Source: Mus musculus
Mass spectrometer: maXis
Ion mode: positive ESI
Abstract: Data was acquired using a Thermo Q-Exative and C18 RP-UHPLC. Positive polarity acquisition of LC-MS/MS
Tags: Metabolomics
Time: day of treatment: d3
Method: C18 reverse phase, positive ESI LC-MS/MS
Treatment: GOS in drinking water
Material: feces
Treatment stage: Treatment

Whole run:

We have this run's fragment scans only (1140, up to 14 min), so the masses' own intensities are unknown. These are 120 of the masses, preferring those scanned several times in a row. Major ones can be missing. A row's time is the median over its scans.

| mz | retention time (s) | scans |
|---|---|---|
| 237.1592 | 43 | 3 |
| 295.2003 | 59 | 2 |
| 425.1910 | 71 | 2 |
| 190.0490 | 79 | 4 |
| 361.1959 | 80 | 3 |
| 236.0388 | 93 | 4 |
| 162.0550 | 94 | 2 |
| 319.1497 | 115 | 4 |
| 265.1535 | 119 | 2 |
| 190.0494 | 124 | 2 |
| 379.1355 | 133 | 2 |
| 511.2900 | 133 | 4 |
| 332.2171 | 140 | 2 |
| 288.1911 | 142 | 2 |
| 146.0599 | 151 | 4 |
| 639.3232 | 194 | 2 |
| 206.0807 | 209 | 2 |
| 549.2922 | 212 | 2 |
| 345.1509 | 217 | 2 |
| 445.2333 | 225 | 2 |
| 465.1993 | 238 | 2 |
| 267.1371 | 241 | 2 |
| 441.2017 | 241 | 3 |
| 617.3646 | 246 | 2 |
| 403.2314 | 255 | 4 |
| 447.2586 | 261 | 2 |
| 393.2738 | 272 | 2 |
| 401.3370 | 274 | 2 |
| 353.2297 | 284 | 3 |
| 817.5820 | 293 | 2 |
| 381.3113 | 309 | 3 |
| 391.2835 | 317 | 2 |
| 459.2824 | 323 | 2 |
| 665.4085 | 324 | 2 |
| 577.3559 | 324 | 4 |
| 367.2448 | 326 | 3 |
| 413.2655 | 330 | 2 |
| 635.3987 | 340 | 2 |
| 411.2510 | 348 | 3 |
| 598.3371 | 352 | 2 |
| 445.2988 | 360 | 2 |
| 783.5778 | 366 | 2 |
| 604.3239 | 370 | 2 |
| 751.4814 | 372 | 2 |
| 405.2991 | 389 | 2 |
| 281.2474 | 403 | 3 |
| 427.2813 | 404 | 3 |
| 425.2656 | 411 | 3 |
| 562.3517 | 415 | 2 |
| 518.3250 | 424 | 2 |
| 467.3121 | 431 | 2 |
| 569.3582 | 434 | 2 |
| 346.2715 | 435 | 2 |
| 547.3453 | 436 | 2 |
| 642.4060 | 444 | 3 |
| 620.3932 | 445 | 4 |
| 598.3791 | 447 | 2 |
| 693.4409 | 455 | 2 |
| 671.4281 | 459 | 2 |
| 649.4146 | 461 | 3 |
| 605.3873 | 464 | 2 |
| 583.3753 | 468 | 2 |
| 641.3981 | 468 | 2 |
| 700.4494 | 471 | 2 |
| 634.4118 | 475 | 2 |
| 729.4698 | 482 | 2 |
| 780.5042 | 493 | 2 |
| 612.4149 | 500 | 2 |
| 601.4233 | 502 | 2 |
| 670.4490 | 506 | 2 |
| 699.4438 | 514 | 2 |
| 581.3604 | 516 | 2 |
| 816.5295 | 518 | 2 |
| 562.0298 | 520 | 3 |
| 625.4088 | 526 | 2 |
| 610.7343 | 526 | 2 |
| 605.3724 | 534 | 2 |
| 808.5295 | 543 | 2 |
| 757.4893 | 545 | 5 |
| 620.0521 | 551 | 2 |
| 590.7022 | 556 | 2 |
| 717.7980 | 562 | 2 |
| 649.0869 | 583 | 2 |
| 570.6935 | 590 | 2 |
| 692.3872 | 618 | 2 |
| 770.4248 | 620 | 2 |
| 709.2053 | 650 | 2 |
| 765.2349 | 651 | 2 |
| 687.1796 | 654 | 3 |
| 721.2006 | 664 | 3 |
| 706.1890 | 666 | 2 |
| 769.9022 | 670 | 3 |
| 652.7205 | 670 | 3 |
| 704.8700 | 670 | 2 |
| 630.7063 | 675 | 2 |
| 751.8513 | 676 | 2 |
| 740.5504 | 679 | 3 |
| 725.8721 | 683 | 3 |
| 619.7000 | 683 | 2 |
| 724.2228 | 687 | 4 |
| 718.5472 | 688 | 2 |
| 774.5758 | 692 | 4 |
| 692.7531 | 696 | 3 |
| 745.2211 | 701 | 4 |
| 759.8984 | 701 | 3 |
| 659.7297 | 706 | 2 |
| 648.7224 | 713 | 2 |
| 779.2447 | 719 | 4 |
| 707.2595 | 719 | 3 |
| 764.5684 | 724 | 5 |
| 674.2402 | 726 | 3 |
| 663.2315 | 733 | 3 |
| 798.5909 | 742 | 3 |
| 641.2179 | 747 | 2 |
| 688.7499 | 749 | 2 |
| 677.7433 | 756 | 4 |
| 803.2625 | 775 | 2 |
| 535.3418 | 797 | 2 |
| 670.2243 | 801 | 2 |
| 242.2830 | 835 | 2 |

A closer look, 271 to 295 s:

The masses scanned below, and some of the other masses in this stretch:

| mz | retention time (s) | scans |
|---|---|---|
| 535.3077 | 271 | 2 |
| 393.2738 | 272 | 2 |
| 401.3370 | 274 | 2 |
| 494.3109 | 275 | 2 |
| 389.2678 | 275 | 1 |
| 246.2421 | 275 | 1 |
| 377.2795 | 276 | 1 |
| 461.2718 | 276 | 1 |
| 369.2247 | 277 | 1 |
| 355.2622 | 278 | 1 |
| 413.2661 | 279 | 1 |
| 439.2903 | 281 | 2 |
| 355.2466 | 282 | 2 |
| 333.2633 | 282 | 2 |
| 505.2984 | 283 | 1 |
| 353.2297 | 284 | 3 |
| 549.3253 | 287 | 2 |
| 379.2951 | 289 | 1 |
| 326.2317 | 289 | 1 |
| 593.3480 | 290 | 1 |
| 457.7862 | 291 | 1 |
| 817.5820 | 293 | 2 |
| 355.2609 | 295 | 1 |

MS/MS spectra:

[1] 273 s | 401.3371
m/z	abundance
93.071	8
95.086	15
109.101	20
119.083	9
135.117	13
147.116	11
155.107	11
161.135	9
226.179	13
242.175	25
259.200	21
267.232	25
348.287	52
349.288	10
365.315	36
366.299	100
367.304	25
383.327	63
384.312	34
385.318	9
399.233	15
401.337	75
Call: C22H45N2O4+; most likely C22H44N2O4 as [M+H]+. No structure assigned.
Fragment ions: 93.071 C7H9+; 95.086 C7H11+; 109.101 C8H13+; 135.117 C10H15+; 147.116 C11H15+; 155.107 C9H15O2+; 226.179 C13H24NO2+; 242.175 C13H24NO3+; 259.200 C13H27N2O3+; 267.232 C17H31O2+; 348.287 C22H38NO2+ (2 H2O + NH3 lost); 365.315 C22H41N2O2+ (2 H2O lost); 366.299 C22H40NO3+ (H2O + NH3 lost); 383.327 C22H43N2O3+ (H2O lost); 384.312 C22H42NO4+ (NH3 lost); 401.337 C22H45N2O4+ (precursor)

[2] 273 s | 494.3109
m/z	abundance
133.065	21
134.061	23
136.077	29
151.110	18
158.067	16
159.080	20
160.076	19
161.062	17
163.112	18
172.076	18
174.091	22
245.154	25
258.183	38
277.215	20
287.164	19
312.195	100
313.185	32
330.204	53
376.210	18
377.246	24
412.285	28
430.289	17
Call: Ion formula probably C27H44NO7+. A better scan would help confirm this.
Fragment ions: 133.065 C9H9O+; 134.061 C8H8NO+; 136.077 C8H10NO+; 159.080 C11H11O+; 160.076 C10H10NO+; 163.112 C11H15O+; 172.076 C11H10NO+; 174.091 C11H12NO+; 245.154 C16H21O2+; 277.215 C18H29O2+; 287.164 C18H23O3+; 376.210 C21H30NO5+; 377.246 C26H33O2+; 412.285 C26H38NO3+

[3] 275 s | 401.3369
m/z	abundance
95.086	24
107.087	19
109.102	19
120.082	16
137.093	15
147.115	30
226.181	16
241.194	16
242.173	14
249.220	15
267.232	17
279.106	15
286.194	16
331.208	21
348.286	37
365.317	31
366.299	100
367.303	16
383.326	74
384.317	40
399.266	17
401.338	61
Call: Ion formula probably C22H45N2O4+.
Fragment ions: 95.086 C7H11+; 109.102 C8H13+; 137.093 C4H13N2O3+; 226.181 C13H24NO2+; 242.173 C13H24NO3+; 267.232 C17H31O2+; 365.317 C22H41N2O2+ (2 H2O lost); 366.299 C22H40NO3+ (H2O + NH3 lost); 383.326 C22H43N2O3+ (H2O lost); 401.338 C22H45N2O4+ (precursor)
Structure candidates for C22H41NO4 [M+NH4]+, most likely first: 0.08 CCCCCCCCC=CCCCCCCCC(=O)NC(CO)C(=O)OC; 0.92 other

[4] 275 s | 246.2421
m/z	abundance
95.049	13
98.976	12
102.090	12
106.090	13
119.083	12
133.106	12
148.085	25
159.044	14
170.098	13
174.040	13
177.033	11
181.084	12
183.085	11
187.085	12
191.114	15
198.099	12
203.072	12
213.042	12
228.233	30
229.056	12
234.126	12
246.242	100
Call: Ion formula probably C14H32NO2+. Much of the strong signal is not assigned to this ion.

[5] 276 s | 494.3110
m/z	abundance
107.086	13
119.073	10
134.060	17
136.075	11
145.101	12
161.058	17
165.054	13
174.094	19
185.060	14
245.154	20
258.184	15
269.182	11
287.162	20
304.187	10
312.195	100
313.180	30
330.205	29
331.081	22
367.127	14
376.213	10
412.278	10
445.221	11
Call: Ion formula probably C27H44NO7+. A better scan would help confirm this.
Fragment ions: 107.086 C8H11+; 134.060 C8H8NO+; 136.075 C8H10NO+; 145.101 C11H13+; 165.054 C9H9O3+; 185.060 C12H9O2+; 245.154 C16H21O2+; 258.184 C17H24NO+; 287.162 C18H23O3+; 330.205 C20H28NO3+; 376.213 C21H30NO5+

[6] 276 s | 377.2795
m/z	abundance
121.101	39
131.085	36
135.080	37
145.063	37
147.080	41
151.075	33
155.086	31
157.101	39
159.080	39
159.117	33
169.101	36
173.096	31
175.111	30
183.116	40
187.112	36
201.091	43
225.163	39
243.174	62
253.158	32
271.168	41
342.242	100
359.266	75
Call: Ion formula probably C22H37N2O3+. A better scan would help confirm this.
Fragment ions: 121.101 C9H13+; 131.085 C10H11+; 135.080 C9H11O+; 147.080 C10H11O+; 151.075 C9H11O2+; 155.086 C12H11+; 157.101 C12H13+; 159.080 C11H11O+; 159.117 C12H15+; 169.101 C13H13+; 173.096 C12H13O+; 175.111 C12H15O+; 183.116 C14H15+; 187.112 C13H15O+; 201.091 C13H13O2+; 243.174 C17H23O+; 342.242 C22H32NO2+ (H2O + NH3 lost)

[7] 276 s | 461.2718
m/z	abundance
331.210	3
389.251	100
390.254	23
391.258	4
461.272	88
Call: C21H42NaO9+; most likely C21H42O9 as [M+Na]+. No structure assigned.
Structure candidates for C21H42O9 [M+Na]+, most likely first: 0.24 CC(O)COC(C)COC(C)COC(C)COC(C)COC(C)COCCC(=O)O; 0.11 CC(O)COC(C)COC(C)COC(C)COC(C)COC(C)COC(C)C(=O)O (in silico); 0.65 other

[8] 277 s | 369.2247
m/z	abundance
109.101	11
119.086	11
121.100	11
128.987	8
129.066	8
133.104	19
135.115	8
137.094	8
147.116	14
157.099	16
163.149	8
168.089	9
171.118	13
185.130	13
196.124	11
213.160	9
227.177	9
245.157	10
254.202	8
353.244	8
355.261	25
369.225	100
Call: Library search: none. No confident formula. Low-mass fragments fit 163.149 C12H19+, 119.086 C9H11+, 109.101 C8H13+.

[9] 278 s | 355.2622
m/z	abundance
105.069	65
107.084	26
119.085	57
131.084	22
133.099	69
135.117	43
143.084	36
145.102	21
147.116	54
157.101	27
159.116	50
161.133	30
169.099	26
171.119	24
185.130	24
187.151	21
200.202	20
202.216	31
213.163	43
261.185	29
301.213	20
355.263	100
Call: Ion formula probably C24H35O2+. Likely class: Steroids and steroid derivatives.
Fragment ions: 105.069 C8H9+; 107.084 C8H11+; 119.085 C9H11+; 135.117 C10H15+; 143.084 C11H11+; 145.102 C11H13+; 147.116 C11H15+; 157.101 C12H13+; 159.116 C12H15+; 161.133 C12H17+; 213.163 C16H21+; 261.185 C17H25O2+ (C7H10 lost); 355.263 C24H35O2+ (precursor)

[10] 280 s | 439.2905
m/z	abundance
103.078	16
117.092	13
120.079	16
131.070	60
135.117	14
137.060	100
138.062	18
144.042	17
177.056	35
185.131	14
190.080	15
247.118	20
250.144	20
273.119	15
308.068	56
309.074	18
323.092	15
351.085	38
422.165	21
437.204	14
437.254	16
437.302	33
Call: Elutes with scan 7, and the two masses fit one molecule, C21H42O9, as [M+Na]+ there and [M+H]+ here. From this scan alone: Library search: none. No confident formula. Low-mass fragments fit 135.117 C10H15+, 117.092 C6H13O2+.

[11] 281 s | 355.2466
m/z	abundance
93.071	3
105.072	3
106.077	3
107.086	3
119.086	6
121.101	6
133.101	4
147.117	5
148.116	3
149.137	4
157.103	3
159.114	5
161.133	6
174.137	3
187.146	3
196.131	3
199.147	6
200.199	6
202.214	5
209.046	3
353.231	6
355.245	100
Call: The ion is C20H35O5+. A better scan would help confirm this.

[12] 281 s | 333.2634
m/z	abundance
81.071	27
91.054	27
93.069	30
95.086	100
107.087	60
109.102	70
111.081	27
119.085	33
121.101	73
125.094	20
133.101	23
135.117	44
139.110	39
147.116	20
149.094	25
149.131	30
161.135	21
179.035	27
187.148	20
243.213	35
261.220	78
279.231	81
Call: The ion is C18H37O5+. Likely class: Fatty Acyls.
Fragment ions: 81.071 C6H9+; 91.054 C7H7+; 93.069 C7H9+; 95.086 C7H11+; 107.087 C8H11+; 109.102 C8H13+; 111.081 C7H11O+; 119.085 C9H11+; 121.101 C9H13+; 133.101 C10H13+; 135.117 C10H15+; 147.116 C11H15+; 261.220 C18H29O+; 279.231 C18H31O2+ (3 H2O lost)

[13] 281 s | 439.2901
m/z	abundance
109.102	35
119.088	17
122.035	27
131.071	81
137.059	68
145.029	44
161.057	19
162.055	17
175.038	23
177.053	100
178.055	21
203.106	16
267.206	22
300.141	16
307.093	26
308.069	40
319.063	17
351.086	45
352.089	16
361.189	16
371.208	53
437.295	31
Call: Elutes with scan 7, and together they fit one molecule, C21H42O9, as [M+Na]+ there and [M+H]+ here. Without that clue: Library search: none. No confident formula. Low-mass fragments fit 109.102 C8H13+.

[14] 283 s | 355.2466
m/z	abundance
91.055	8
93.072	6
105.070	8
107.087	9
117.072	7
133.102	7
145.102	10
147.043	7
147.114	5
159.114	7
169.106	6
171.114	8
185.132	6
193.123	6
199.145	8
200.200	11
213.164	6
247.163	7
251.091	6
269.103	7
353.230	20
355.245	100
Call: The ion is C18H36NaO5+. This ion alone may not settle the call.

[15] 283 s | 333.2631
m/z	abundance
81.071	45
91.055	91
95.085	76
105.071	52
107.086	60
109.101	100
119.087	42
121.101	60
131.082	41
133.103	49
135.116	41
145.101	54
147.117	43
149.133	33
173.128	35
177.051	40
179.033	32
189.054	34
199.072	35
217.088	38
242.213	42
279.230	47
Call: Ion formula probably C18H37O5+. A better scan would help confirm this.
Fragment ions: 81.071 C6H9+; 91.055 C7H7+; 95.085 C7H11+; 105.071 C8H9+; 107.086 C8H11+; 109.101 C8H13+; 121.101 C9H13+; 135.116 C10H15+; 145.101 C11H13+; 147.117 C11H15+; 149.133 C11H17+; 279.230 C18H31O2+ (3 H2O lost)

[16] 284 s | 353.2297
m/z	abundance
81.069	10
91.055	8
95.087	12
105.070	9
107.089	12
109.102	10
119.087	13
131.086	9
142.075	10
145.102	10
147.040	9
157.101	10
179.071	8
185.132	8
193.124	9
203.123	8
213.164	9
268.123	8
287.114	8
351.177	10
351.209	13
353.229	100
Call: Ion formula probably C20H33O5+. A better scan would help confirm this.

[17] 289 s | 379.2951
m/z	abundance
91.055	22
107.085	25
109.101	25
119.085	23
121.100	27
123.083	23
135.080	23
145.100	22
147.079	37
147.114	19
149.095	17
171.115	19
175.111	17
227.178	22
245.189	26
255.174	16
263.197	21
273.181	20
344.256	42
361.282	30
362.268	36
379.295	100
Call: Ion formula probably C22H39N2O3+. A better scan would help confirm this.
Fragment ions: 91.055 C7H7+; 107.085 C8H11+; 109.101 C8H13+; 119.085 C9H11+; 121.100 C9H13+; 135.080 C9H11O+; 145.100 C11H13+; 147.079 C10H11O+; 147.114 C6H15N2O2+; 149.095 C10H13O+; 175.111 C12H15O+; 245.189 C17H25O+; 344.256 C22H34NO2+ (H2O + NH3 lost); 361.282 C22H37N2O2+ (H2O lost); 362.268 C22H36NO3+ (NH3 lost); 379.295 C22H39N2O3+ (precursor)

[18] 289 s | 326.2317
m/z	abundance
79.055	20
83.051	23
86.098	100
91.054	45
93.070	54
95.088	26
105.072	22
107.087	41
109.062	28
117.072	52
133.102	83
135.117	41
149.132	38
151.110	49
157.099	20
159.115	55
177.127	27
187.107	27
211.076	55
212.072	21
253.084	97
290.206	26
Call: The ion is C18H32NO4+. A better scan would help confirm this.

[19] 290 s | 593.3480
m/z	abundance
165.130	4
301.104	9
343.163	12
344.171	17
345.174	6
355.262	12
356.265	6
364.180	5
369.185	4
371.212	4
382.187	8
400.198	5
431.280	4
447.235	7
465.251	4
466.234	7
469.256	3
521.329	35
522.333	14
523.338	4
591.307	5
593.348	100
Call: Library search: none. No confident formula.

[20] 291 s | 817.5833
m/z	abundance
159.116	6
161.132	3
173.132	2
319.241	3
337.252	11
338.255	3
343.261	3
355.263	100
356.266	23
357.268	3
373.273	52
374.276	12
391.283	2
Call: The ion is C48H81O10+. Likely class: Steroids and steroid derivatives.
Fragment ions: 159.116 C12H15+; 337.252 C24H33O+; 355.263 C24H35O2+; 373.273 C24H37O3+

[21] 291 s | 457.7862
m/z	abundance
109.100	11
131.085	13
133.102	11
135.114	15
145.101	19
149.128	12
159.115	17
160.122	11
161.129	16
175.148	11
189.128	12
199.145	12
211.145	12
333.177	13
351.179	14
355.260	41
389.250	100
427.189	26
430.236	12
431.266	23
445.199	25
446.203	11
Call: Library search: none. No confident formula. Low-mass fragments fit 145.101 C11H13+, 133.102 C10H13+, 131.085 C10H11+.

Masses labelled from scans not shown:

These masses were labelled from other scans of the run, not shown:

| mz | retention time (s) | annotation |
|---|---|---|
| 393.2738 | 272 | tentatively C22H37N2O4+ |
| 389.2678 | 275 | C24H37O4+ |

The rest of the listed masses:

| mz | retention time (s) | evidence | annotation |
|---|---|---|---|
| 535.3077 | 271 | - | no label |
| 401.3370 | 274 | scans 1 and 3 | probably C22H44N2O4 [M+H]+ |
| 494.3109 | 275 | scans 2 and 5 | tentatively C27H44NO7+ |
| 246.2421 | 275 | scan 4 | tentatively C14H32NO2+ (the spectrum may be mixed) |
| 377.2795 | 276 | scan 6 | tentatively C22H37N2O3+ |
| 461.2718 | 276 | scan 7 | probably C21H42O9 [M+Na]+ |
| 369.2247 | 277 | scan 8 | no label |
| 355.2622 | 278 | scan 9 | tentatively C24H35O2+ |
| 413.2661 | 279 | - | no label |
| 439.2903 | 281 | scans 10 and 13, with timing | probably [M+H]+ of the molecule that gives 461.2718 (C21H42O9) |
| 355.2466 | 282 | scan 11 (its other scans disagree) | probably C20H35O5+ |
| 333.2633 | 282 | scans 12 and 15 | C18H37O5+ |
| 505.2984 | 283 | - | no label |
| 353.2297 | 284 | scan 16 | tentatively C20H33O5+ |
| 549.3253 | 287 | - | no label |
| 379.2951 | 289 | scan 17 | tentatively C22H39N2O3+ |
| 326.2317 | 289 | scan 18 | probably C18H32NO4+ |
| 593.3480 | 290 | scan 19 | no label |
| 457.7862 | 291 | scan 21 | no label |
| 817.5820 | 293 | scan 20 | C48H81O10+ |
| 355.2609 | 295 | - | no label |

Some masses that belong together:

- At 276 s, 2 masses probably come from one molecule, C21H42O9: 461.2718 [M+Na]+ and 439.2903 [M+H]+.